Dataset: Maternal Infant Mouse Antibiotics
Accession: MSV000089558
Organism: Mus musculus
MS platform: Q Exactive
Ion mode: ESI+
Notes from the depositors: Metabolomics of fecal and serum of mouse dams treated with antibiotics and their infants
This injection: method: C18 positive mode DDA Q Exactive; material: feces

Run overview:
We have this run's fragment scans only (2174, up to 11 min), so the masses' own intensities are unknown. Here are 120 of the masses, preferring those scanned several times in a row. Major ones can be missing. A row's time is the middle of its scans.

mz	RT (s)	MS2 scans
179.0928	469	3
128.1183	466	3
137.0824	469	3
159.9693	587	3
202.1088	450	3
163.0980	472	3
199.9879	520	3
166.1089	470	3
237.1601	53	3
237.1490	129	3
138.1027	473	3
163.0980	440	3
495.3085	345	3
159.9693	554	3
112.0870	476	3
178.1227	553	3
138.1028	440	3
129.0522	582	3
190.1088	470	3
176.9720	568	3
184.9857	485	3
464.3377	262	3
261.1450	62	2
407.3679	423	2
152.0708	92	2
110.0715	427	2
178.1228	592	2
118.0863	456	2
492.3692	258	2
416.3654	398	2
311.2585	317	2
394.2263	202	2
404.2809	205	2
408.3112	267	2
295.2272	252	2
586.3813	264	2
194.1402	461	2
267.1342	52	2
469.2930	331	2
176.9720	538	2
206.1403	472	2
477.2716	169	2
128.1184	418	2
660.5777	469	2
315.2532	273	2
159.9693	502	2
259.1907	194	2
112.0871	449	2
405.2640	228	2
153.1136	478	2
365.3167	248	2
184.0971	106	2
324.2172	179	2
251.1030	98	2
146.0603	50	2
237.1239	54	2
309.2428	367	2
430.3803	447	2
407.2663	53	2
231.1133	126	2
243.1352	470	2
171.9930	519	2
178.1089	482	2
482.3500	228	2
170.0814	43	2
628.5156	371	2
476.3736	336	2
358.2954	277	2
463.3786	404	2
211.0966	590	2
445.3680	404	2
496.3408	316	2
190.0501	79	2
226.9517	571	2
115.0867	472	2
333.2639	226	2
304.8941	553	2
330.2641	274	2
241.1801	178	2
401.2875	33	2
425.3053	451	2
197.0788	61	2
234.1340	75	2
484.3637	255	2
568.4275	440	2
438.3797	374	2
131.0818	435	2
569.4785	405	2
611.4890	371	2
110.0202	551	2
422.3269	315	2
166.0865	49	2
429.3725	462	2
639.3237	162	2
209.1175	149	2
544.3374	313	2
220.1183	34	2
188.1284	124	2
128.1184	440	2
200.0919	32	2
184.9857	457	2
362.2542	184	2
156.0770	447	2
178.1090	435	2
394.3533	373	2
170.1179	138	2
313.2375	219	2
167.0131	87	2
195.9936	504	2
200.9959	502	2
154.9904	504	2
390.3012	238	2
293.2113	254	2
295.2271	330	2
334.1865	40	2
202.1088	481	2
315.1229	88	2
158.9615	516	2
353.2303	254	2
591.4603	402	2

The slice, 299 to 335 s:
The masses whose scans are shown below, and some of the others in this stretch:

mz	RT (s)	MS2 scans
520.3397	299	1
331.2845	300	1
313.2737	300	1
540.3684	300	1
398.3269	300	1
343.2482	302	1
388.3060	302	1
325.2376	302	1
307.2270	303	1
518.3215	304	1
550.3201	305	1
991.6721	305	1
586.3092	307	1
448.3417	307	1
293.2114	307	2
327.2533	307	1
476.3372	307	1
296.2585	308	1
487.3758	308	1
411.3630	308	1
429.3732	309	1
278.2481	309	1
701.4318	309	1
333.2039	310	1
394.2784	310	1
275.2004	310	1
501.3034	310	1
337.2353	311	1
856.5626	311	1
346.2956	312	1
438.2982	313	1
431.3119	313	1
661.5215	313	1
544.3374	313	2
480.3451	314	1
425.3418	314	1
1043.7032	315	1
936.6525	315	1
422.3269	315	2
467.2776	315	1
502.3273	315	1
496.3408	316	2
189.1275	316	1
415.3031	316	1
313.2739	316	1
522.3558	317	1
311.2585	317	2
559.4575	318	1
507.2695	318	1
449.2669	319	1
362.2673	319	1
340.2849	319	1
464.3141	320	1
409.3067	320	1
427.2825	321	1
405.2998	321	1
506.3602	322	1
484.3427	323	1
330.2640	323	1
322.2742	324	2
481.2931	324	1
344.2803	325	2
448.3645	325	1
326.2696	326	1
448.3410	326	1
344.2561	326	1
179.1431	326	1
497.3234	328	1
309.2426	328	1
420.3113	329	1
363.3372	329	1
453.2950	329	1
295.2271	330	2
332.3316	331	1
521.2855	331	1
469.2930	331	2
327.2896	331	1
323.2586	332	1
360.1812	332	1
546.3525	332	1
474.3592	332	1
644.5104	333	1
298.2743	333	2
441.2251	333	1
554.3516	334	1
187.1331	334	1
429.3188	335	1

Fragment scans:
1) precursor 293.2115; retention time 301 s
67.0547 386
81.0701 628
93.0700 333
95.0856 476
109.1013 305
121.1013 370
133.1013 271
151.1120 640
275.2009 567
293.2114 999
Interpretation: Composition C18H29O3+; not identified further. Likely class: Fatty Acyls.
Peak formulas, by exact mass:
  m/z 293.2114 C18H29O3+ precursor
  m/z 275.2009 C18H27O2+ (H2O lost)
  m/z 151.1120 C10H15O+
  m/z 109.1013 C8H13+
  m/z 95.0856 C7H11+
  m/z 93.0700 C7H9+
  m/z 81.0701 C6H9+
  m/z 67.0547 C5H7+

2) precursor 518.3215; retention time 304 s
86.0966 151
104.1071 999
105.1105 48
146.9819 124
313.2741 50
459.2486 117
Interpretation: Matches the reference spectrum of LPC 16:0: C24H50NO7P, ion [M+Na]+.
Peak formulas, by exact mass:
  m/z 459.2486 C21H41NaO7P+ (C3H9N lost)
  m/z 313.2741 C19H37O3+
  m/z 146.9819 C2H5NaO4P+
  m/z 104.1071 C5H14NO+
  m/z 86.0966 C5H12N+

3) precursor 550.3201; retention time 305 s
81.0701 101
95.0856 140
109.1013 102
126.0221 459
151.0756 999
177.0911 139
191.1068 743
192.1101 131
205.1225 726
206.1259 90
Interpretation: Ion C30H48NO6S+, likely [M+H]+ of C30H47NO6S; structure open.
Peak formulas, by exact mass:
  m/z 205.1225 C13H17O2+
  m/z 191.1068 C12H15O2+
  m/z 177.0911 C11H13O2+
  m/z 151.0756 C9H11O2+
  m/z 126.0221 C2H8NO3S+
  m/z 109.1013 C8H13+
  m/z 95.0856 C7H11+
  m/z 81.0701 C6H9+

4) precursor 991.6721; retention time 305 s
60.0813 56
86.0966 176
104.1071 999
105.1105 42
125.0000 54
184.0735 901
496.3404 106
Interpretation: Appears at about the same time as scan 2, and together they fit one molecule, C24H50NO7P, as [M+Na]+ there and [2M+H]+ here. So this ion is probably C48H101N2O14P2+.
Peak formulas, by exact mass:
  m/z 496.3404 C24H51NO7P+
  m/z 184.0735 C5H15NO4P+
  m/z 125.0000 C2H6O4P+
  m/z 104.1071 C5H14NO+
  m/z 86.0966 C5H12N+
  m/z 60.0813 C3H10N+

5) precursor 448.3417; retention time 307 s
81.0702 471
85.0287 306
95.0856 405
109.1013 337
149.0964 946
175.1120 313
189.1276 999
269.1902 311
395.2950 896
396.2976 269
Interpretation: Composition C27H46NO4+; not identified further.
Peak formulas, by exact mass:
  m/z 395.2950 C27H39O2+ (2 H2O + NH3 lost)
  m/z 189.1276 C13H17O+
  m/z 175.1120 C12H15O+
  m/z 149.0964 C10H13O+
  m/z 109.1013 C8H13+
  m/z 95.0856 C7H11+
  m/z 85.0287 C4H5O2+
  m/z 81.0702 C6H9+

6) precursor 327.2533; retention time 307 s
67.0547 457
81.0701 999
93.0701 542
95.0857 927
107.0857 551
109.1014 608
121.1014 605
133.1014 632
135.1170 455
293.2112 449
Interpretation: Ion C19H35O4+, likely [M+H]+ of C19H34O4; structure open.
Peak formulas, by exact mass:
  m/z 293.2112 C18H29O3+
  m/z 109.1014 C8H13+
  m/z 107.0857 C8H11+
  m/z 95.0857 C7H11+
  m/z 93.0701 C7H9+
  m/z 81.0701 C6H9+
  m/z 67.0547 C5H7+

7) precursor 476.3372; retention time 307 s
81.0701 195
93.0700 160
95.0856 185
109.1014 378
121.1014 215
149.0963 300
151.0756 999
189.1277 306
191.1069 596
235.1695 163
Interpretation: Composition C28H46NO5+; not identified further.
Peak formulas, by exact mass:
  m/z 235.1695 C15H23O2+
  m/z 191.1069 C12H15O2+
  m/z 189.1277 C13H17O+
  m/z 151.0756 C9H11O2+
  m/z 149.0963 C10H13O+
  m/z 109.1014 C8H13+
  m/z 95.0856 C7H11+
  m/z 93.0700 C7H9+
  m/z 81.0701 C6H9+

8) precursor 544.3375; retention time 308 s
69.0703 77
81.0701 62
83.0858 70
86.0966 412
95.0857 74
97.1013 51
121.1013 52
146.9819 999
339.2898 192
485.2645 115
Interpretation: Lipid LPC 18:1 (C26H52NO7P, [M+Na]+); chains and positions are not fixed.
Peak formulas, by exact mass:
  m/z 485.2645 C23H43NaO7P+ (C3H9N lost)
  m/z 339.2898 C21H39O3+
  m/z 146.9819 C2H5NaO4P+
  m/z 97.1013 C7H13+
  m/z 95.0857 C7H11+
  m/z 86.0966 C5H12N+
  m/z 83.0858 C6H11+
  m/z 81.0701 C6H9+
  m/z 69.0703 C5H9+

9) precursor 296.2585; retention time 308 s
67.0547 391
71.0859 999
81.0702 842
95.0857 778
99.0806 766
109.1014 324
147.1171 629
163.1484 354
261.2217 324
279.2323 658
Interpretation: Composition C18H34NO2+; not identified further.
Peak formulas, by exact mass:
  m/z 279.2323 C18H31O2+ (NH3 lost)
  m/z 261.2217 C18H29O+ (H2O + NH3 lost)
  m/z 163.1484 C12H19+
  m/z 147.1171 C11H15+
  m/z 109.1014 C8H13+
  m/z 99.0806 C6H11O+
  m/z 95.0857 C7H11+
  m/z 81.0702 C6H9+
  m/z 71.0859 C5H11+
  m/z 67.0547 C5H7+

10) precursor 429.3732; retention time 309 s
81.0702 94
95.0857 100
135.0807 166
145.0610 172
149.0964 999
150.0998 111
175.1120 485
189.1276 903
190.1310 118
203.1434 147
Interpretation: Composition C29H49O2+; not identified further.
Peak formulas, by exact mass:
  m/z 203.1434 C14H19O+
  m/z 189.1276 C13H17O+
  m/z 175.1120 C12H15O+
  m/z 149.0964 C10H13O+
  m/z 135.0807 C9H11O+
  m/z 95.0857 C7H11+
  m/z 81.0702 C6H9+

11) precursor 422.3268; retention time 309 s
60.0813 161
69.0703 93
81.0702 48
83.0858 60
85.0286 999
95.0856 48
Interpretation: Composition C25H44NO4+; not identified further.
Peak formulas, by exact mass:
  m/z 95.0856 C7H11+
  m/z 85.0286 C4H5O2+
  m/z 83.0858 C6H11+
  m/z 81.0702 C6H9+
  m/z 69.0703 C5H9+
  m/z 60.0813 C3H10N+

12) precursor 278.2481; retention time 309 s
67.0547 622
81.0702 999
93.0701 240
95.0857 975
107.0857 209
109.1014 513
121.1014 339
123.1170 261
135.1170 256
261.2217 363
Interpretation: Composition C18H32NO+; not identified further.
Peak formulas, by exact mass:
  m/z 261.2217 C18H29O+ (NH3 lost)
  m/z 123.1170 C9H15+
  m/z 109.1014 C8H13+
  m/z 107.0857 C8H11+
  m/z 95.0857 C7H11+
  m/z 93.0701 C7H9+
  m/z 81.0702 C6H9+
  m/z 67.0547 C5H7+

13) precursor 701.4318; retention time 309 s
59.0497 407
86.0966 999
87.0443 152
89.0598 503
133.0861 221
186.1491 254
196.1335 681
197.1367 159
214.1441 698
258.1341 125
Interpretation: Ion C34H61N4O11+, likely [M+NH4]+ of C34H57N3O11; structure open. This scan alone may not settle the call.
Peak formulas, by exact mass:
  m/z 258.1341 C12H20NO5+
  m/z 214.1441 C11H20NO3+
  m/z 196.1335 C11H18NO2+
  m/z 186.1491 C10H20NO2+
  m/z 89.0598 C4H9O2+
  m/z 87.0443 C4H7O2+
  m/z 86.0966 C5H12N+
  m/z 59.0497 C3H7O+

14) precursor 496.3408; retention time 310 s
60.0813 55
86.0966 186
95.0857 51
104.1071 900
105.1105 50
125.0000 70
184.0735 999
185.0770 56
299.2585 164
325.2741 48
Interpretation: [M+H]+ of LPC 16:0, C24H50NO7P (rule-based lipid annotation). Branching and the place of the chain on the backbone are not determined.
Peak formulas, by exact mass:
  m/z 325.2741 C20H37O3+
  m/z 299.2585 C18H35O3+
  m/z 184.0735 C5H15NO4P+
  m/z 125.0000 C2H6O4P+
  m/z 104.1071 C5H14NO+
  m/z 95.0857 C7H11+
  m/z 86.0966 C5H12N+
  m/z 60.0813 C3H10N+

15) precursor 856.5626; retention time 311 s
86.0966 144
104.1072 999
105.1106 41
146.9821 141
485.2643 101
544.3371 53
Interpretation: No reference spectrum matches. No formula scored well. Small ions: 104.1072 C5H14NO+, 86.0966 C5H12N+.

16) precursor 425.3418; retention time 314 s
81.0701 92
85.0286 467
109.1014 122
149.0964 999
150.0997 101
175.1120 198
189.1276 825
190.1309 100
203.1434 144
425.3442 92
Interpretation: Tentatively alpha-Tocotrienol, CC(C)=CCCC(C)=CCCC(C)=CCCC1(C)CCc2c(C)c(O)c(C)c(C)c2O1 or a related isomer (C29H44O2, [M+H]+).
Peak formulas, by exact mass:
  m/z 425.3442 C29H45O2+ precursor
  m/z 203.1434 C14H19O+
  m/z 189.1276 C13H17O+
  m/z 175.1120 C12H15O+
  m/z 149.0964 C10H13O+
  m/z 109.1014 C8H13+
  m/z 85.0286 C4H5O2+
  m/z 81.0701 C6H9+
Chance of each structure for C29H44O2 [M+H]+:
  alpha-Tocotrienol, CC(C)=CCCC(C)=CCCC(C)=CCCC1(C)CCc2c(C)c(O)c(C)c(C)c2O1, p=0.28
  CC(=CCCC(C)=CCCC(C)=CCCC1(C)CCc2c(C)cc(C)c(C)c2O1)CO (in silico), p=0.10
  something else, p=0.62

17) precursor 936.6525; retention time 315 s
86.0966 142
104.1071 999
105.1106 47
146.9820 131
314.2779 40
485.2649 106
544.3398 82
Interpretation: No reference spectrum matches. No formula scored well. Small ions: 104.1071 C5H14NO+, 86.0966 C5H12N+.

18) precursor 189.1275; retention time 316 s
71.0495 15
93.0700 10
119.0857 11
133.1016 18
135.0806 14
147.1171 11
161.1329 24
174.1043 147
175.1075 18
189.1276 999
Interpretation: Composition C13H17O+; not identified further.
Peak formulas, by exact mass:
  m/z 189.1276 C13H17O+ precursor
  m/z 174.1043 C12H14O+•
  m/z 161.1329 C12H17+ (CO lost)
  m/z 147.1171 C11H15+ (C2H2O lost)
  m/z 135.0806 C9H11O+ (C4H6 lost)
  m/z 119.0857 C9H11+ (C4H6O lost)
  m/z 93.0700 C7H9+ (C6H8O lost)
  m/z 71.0495 C4H7O+

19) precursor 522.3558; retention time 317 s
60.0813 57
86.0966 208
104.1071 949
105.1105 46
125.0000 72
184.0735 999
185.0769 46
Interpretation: Comes out with scan 8, and the two masses fit one molecule, C26H52NO7P, as [M+Na]+ there and [M+H]+ here. lysophosphatidylcholine; LPC 18:1; C26H52NO7P; [M+H]+.
Peak formulas, by exact mass:
  m/z 184.0735 C5H15NO4P+
  m/z 125.0000 C2H6O4P+
  m/z 104.1071 C5H14NO+
  m/z 86.0966 C5H12N+
  m/z 60.0813 C3H10N+

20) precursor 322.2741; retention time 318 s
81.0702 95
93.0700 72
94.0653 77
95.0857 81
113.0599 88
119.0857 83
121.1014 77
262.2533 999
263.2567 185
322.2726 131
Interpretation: Composition C20H36NO2+; not identified further.
Peak formulas, by exact mass:
  m/z 322.2726 C20H36NO2+ precursor
  m/z 262.2533 C18H32N+ (C2H4O2 lost)
  m/z 119.0857 C9H11+
  m/z 113.0599 C6H9O2+
  m/z 95.0857 C7H11+
  m/z 94.0653 C6H8N+
  m/z 93.0700 C7H9+
  m/z 81.0702 C6H9+

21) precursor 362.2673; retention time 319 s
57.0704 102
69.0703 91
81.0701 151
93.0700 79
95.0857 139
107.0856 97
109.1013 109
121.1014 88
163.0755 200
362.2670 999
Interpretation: Composition C20H37NNaO3+; not identified further. Another ion of the same compound would help confirm this.
Peak formulas, by exact mass:
  m/z 362.2670 C20H37NNaO3+ precursor
  m/z 163.0755 C10H11O2+
  m/z 109.1013 C8H13+
  m/z 107.0856 C8H11+
  m/z 95.0857 C7H11+
  m/z 93.0700 C7H9+
  m/z 81.0701 C6H9+
  m/z 69.0703 C5H9+
  m/z 57.0704 C4H9+

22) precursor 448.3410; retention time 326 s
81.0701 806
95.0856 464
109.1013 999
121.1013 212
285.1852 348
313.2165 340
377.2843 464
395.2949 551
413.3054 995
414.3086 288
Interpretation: Composition C25H47NNaO4+; not identified further. Another ion of the same compound would help confirm this.
Peak formulas, by exact mass:
  m/z 109.1013 C8H13+
  m/z 95.0856 C7H11+
  m/z 81.0701 C6H9+

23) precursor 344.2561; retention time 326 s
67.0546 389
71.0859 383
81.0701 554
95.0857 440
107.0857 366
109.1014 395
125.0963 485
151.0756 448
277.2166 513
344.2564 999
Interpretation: Likely the lipid NAE 18:3 (C20H35NO2, [M+Na]+). Another ion of the same compound would help confirm this.
Peak formulas, by exact mass:
  m/z 344.2564 C20H35NNaO2+ precursor
  m/z 277.2166 C18H29O2+ (C2H6NNa lost)
  m/z 151.0756 C9H11O2+
  m/z 125.0963 C8H13O+
  m/z 109.1014 C8H13+
  m/z 107.0857 C8H11+
  m/z 95.0857 C7H11+
  m/z 81.0701 C6H9+
  m/z 71.0859 C5H11+
  m/z 67.0546 C5H7+

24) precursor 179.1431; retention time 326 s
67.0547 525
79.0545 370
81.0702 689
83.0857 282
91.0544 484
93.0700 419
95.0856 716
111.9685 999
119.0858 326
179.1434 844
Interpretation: Composition C12H19O+; not identified further.
Peak formulas, by exact mass:
  m/z 179.1434 C12H19O+ precursor
  m/z 119.0858 C9H11+ (C3H8O lost)
  m/z 95.0856 C7H11+ (C5H8O lost)
  m/z 93.0700 C7H9+ (C5H10O lost)
  m/z 91.0544 C7H7+ (C5H12O lost)
  m/z 83.0857 C6H11+ (C6H8O lost)
  m/z 81.0702 C6H9+ (C6H10O lost)
  m/z 79.0545 C6H7+
  m/z 67.0547 C5H7+

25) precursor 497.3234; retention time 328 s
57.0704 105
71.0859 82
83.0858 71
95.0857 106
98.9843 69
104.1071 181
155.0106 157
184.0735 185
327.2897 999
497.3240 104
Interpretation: Tentative composition C29H46NaO5+. Another ion of the same compound would help confirm this.
Peak formulas, by exact mass:
  m/z 497.3240 C29H46NaO5+ precursor
  m/z 327.2897 C20H39O3+
  m/z 95.0857 C7H11+
  m/z 83.0858 C6H11+
  m/z 71.0859 C5H11+
  m/z 57.0704 C4H9+

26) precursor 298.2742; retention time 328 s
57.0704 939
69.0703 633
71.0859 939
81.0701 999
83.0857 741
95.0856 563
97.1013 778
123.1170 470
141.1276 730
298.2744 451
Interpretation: Composition C18H36NO2+; not identified further. Likely class: Fatty Acyls.
Peak formulas, by exact mass:
  m/z 298.2744 C18H36NO2+ precursor
  m/z 141.1276 C9H17O+
  m/z 123.1170 C9H15+
  m/z 97.1013 C7H13+
  m/z 95.0856 C7H11+
  m/z 83.0857 C6H11+
  m/z 81.0701 C6H9+
  m/z 71.0859 C5H11+
  m/z 69.0703 C5H9+
  m/z 57.0704 C4H9+

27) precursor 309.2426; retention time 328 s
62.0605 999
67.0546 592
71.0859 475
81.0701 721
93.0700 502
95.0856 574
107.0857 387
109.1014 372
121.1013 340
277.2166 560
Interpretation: Composition C19H33O3+; not identified further.
Peak formulas, by exact mass:
  m/z 277.2166 C18H29O2+ (CH4O lost)
  m/z 109.1014 C8H13+
  m/z 107.0857 C8H11+
  m/z 95.0856 C7H11+
  m/z 93.0700 C7H9+
  m/z 81.0701 C6H9+
  m/z 71.0859 C5H11+
  m/z 67.0546 C5H7+

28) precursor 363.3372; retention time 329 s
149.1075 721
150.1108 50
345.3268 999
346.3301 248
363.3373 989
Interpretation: Ion C23H43N2O+, likely [M+H]+ of C23H42N2O; structure open.
Peak formulas, by exact mass:
  m/z 363.3373 C23H43N2O+ precursor
  m/z 345.3268 C23H41N2+ (H2O lost)
  m/z 149.1075 C9H13N2+

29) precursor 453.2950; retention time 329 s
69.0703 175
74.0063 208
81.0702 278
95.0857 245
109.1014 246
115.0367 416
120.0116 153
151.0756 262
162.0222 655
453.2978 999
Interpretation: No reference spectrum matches. No formula scored well. Small ions: 151.0756 C9H11O2+, 109.1014 C8H13+, 95.0857 C7H11+, 81.0702 C6H9+, 69.0703 C5H9+.

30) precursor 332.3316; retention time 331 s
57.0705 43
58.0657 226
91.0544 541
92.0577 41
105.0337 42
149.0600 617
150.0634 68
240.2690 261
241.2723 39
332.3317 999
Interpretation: Composition C23H42N+; not identified further. Likely class: Benzene and substituted derivatives.
Peak formulas, by exact mass:
  m/z 332.3317 C23H42N+ precursor
  m/z 240.2690 C16H34N+ (C7H8 lost)
  m/z 91.0544 C7H7+
  m/z 58.0657 C3H8N+
  m/z 57.0705 C4H9+

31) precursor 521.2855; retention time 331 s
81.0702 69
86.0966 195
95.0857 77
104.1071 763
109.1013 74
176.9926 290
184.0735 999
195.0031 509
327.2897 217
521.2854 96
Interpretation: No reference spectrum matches. No formula scored well. Small ions: 109.1013 C8H13+, 104.1071 C5H14NO+, 95.0857 C7H11+, 86.0966 C5H12N+, 81.0702 C6H9+.

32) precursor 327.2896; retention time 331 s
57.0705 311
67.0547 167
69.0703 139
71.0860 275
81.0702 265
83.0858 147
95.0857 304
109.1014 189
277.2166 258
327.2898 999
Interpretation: A weak lead: MG 17:0, C20H40O4, [M+H-H2O]+.
Peak formulas, by exact mass:
  m/z 327.2898 C20H39O3+ precursor
  m/z 109.1014 C8H13+
  m/z 95.0857 C7H11+
  m/z 83.0858 C6H11+
  m/z 81.0702 C6H9+
  m/z 71.0860 C5H11+
  m/z 69.0703 C5H9+
  m/z 67.0547 C5H7+
  m/z 57.0705 C4H9+

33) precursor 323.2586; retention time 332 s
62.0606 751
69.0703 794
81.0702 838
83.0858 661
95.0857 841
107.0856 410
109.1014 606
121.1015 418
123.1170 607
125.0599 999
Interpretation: Composition C20H35O3+; not identified further.
Peak formulas, by exact mass:
  m/z 125.0599 C7H9O2+
  m/z 123.1170 C9H15+
  m/z 109.1014 C8H13+
  m/z 107.0856 C8H11+
  m/z 95.0857 C7H11+
  m/z 83.0858 C6H11+
  m/z 81.0702 C6H9+
  m/z 69.0703 C5H9+

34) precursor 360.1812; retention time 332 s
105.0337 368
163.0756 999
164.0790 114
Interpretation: [M+NH4]+ of C20H22O5; best candidate, uncertain: Di(propylene glycol) dibenzoate, CC(COCC(C)OC(=O)c1ccccc1)OC(=O)c1ccccc1.
Peak formulas, by exact mass:
  m/z 163.0756 C10H11O2+
  m/z 105.0337 C7H5O+
Chance of each structure for C20H22O5 [M+NH4]+:
  Di(propylene glycol) dibenzoate, CC(COCC(C)OC(=O)c1ccccc1)OC(=O)c1ccccc1, p=0.63
  2-(2-benzoyloxypropoxy)propyl benzoate, CC(COC(=O)c1ccccc1)OCC(C)OC(=O)c1ccccc1, p=0.14
  2-(1-benzoyloxypropan-2-yloxy)propyl benzoate, CC(COC(=O)c1ccccc1)OC(C)COC(=O)c1ccccc1, p=0.06
  3-(3-benzoyloxypropoxy)propyl benzoate, O=C(OCCCOCCCOC(=O)c1ccccc1)c1ccccc1, p=0.04
  something else, p=0.13

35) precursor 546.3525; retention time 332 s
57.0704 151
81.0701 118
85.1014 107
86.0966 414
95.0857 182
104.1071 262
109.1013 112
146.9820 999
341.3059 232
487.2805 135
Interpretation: Ion C26H54NNaO7P+, likely [M+Na]+ of C26H54NO7P; structure open.
Peak formulas, by exact mass:
  m/z 487.2805 C23H45NaO7P+ (C3H9N lost)
  m/z 341.3059 C21H41O3+
  m/z 146.9820 C2H5NaO4P+
  m/z 109.1013 C8H13+
  m/z 104.1071 C5H14NO+
  m/z 95.0857 C7H11+
  m/z 86.0966 C5H12N+
  m/z 85.1014 C6H13+
  m/z 81.0701 C6H9+
  m/z 57.0704 C4H9+

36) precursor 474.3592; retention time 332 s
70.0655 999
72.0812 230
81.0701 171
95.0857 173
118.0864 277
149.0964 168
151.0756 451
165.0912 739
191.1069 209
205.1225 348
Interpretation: Tentative composition C29H48NO4+. This scan alone may not settle the call.
Peak formulas, by exact mass:
  m/z 205.1225 C13H17O2+
  m/z 191.1069 C12H15O2+
  m/z 165.0912 C10H13O2+
  m/z 151.0756 C9H11O2+
  m/z 149.0964 C10H13O+
  m/z 95.0857 C7H11+
  m/z 81.0701 C6H9+

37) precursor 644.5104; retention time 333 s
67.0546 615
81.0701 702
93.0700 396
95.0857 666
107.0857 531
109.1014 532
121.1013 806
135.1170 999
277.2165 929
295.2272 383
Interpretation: Ion C36H70NO8+, likely [M+NH4]+ of C36H66O8; structure open. Likely class: Fatty Acyls.
Peak formulas, by exact mass:
  m/z 295.2272 C18H31O3+
  m/z 277.2165 C18H29O2+
  m/z 109.1014 C8H13+
  m/z 107.0857 C8H11+
  m/z 95.0857 C7H11+
  m/z 93.0700 C7H9+
  m/z 81.0701 C6H9+
  m/z 67.0546 C5H7+

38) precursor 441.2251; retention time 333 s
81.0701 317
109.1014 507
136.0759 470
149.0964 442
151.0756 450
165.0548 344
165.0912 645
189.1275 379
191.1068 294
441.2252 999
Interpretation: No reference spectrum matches. No formula scored well. Small ions: 165.0912 C10H13O2+, 151.0756 C9H11O2+, 149.0964 C10H13O+, 136.0759 C8H10NO+, 109.1014 C8H13+, 81.0701 C6H9+.

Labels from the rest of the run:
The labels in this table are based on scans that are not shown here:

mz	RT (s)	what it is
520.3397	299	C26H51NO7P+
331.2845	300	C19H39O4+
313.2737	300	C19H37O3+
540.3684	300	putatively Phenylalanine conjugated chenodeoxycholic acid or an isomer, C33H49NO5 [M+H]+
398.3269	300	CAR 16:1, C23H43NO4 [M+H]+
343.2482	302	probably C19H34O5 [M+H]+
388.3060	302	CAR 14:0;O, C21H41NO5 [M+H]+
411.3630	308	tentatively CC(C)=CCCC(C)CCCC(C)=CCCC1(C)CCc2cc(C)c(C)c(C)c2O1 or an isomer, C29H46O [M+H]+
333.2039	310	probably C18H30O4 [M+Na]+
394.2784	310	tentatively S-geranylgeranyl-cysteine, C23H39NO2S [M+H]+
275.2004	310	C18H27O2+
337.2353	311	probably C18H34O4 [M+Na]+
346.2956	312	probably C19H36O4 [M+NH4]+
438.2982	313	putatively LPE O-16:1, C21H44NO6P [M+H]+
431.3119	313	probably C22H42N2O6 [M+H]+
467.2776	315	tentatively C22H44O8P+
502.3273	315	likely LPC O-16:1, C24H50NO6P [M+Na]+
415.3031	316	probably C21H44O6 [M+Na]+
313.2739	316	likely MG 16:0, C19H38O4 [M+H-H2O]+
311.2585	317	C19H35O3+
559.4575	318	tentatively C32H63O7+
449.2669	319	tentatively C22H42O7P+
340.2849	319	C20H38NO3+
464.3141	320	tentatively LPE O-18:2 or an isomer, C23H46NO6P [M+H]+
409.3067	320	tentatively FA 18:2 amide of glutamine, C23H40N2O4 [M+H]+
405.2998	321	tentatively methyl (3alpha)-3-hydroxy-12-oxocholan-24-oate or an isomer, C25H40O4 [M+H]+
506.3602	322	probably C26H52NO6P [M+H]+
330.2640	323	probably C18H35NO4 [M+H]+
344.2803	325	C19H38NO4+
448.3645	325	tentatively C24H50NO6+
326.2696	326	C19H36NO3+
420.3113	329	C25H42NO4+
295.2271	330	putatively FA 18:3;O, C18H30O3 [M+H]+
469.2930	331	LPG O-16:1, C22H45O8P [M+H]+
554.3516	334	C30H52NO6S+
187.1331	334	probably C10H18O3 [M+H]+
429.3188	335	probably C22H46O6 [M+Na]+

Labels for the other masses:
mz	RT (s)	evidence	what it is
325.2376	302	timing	probably [M+H-H2O]+ of the molecule that gives 343.2482 (C19H34O5)
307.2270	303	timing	probably [M+H-2H2O]+ of the molecule that gives 343.2482 (C19H34O5)
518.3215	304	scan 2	putatively LPC 16:0, C24H50NO7P [M+Na]+
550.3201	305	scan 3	probably C30H47NO6S [M+H]+
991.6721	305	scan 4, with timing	probably [2M+H]+ of the molecule that gives 518.3215 (putatively LPC 16:0)
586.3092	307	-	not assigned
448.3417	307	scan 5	C27H46NO4+
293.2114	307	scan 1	C18H29O3+
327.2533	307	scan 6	probably C19H34O4 [M+H]+
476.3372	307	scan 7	C28H46NO5+
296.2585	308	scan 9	C18H34NO2+
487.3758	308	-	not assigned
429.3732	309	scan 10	C29H49O2+
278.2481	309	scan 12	C18H32NO+
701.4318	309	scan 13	probably C34H57N3O11 [M+NH4]+
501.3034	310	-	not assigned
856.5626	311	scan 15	not assigned
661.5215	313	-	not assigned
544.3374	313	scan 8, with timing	probably [M+Na]+ of the molecule that gives 522.3558 (LPC 18:1)
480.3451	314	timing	probably [M+H]+ of the molecule that gives 502.3273 (likely LPC O-16:1)
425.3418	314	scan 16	tentatively alpha-Tocotrienol or an isomer, C29H44O2 [M+H]+
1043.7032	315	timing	probably [2M+H]+ of the molecule that gives 522.3558 (LPC 18:1)
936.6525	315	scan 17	not assigned
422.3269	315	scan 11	C25H44NO4+
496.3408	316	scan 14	LPC 16:0, C24H50NO7P [M+H]+
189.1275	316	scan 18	C13H17O+
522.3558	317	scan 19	LPC 18:1, C26H52NO7P [M+H]+
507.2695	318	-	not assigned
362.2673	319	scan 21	probably C20H37NNaO3+
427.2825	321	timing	probably [M+Na]+ of the molecule that gives 405.2998 (C25H40O4)
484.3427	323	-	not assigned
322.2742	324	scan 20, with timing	probably [M+H]+ of the molecule that gives 344.2561 (likely NAE 18:3)
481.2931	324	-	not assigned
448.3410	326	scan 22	probably C25H47NNaO4+
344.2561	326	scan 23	likely NAE 18:3, C20H35NO2 [M+Na]+
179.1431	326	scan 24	C12H19O+
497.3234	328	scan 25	tentatively C29H46NaO5+
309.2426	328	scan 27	C19H33O3+
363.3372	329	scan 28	probably C23H42N2O [M+H]+
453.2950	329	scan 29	not assigned
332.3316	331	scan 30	C23H42N+
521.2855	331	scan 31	not assigned
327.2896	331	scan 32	tentatively MG 17:0, C20H40O4 [M+H-H2O]+
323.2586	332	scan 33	C20H35O3+
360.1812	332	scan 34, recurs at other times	tentatively Di(propylene glycol) dibenzoate, C20H22O5 [M+NH4]+, usually a lab contaminant (perhaps background, or a peak's tail)
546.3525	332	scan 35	probably C26H54NO7P [M+Na]+
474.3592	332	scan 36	tentatively C29H48NO4+
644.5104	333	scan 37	probably C36H66O8 [M+NH4]+
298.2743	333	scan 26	C18H36NO2+
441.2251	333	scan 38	not assigned

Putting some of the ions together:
- At 302 s, 3 masses probably come from one molecule, C19H34O5: 343.2482 [M+H]+, 325.2376 [M+H-H2O]+ and 307.2270 [M+H-2H2O]+.
- At 304 s, 2 masses probably come from one molecule, putatively LPC 16:0 (C24H50NO7P): 518.3215 [M+Na]+ and 991.6721 [2M+H]+.
- At 315 s, 2 masses probably come from one molecule, likely LPC O-16:1 (C24H50NO6P): 502.3273 [M+Na]+ and 480.3451 [M+H]+.
- At 317 s, 3 masses probably come from one molecule, LPC 18:1 (C26H52NO7P): 522.3558 [M+H]+, 544.3374 [M+Na]+ and 1043.7032 [2M+H]+.
- At 321 s, 2 masses probably come from one molecule, tentatively methyl (3alpha)-3-hydroxy-12-oxocholan-24-oate or an isomer (C25H40O4): 405.2998 [M+H]+ and 427.2825 [M+Na]+.
- At 326 s, 2 masses probably come from one molecule, likely NAE 18:3 (C20H35NO2): 344.2561 [M+Na]+ and 322.2742 [M+H]+.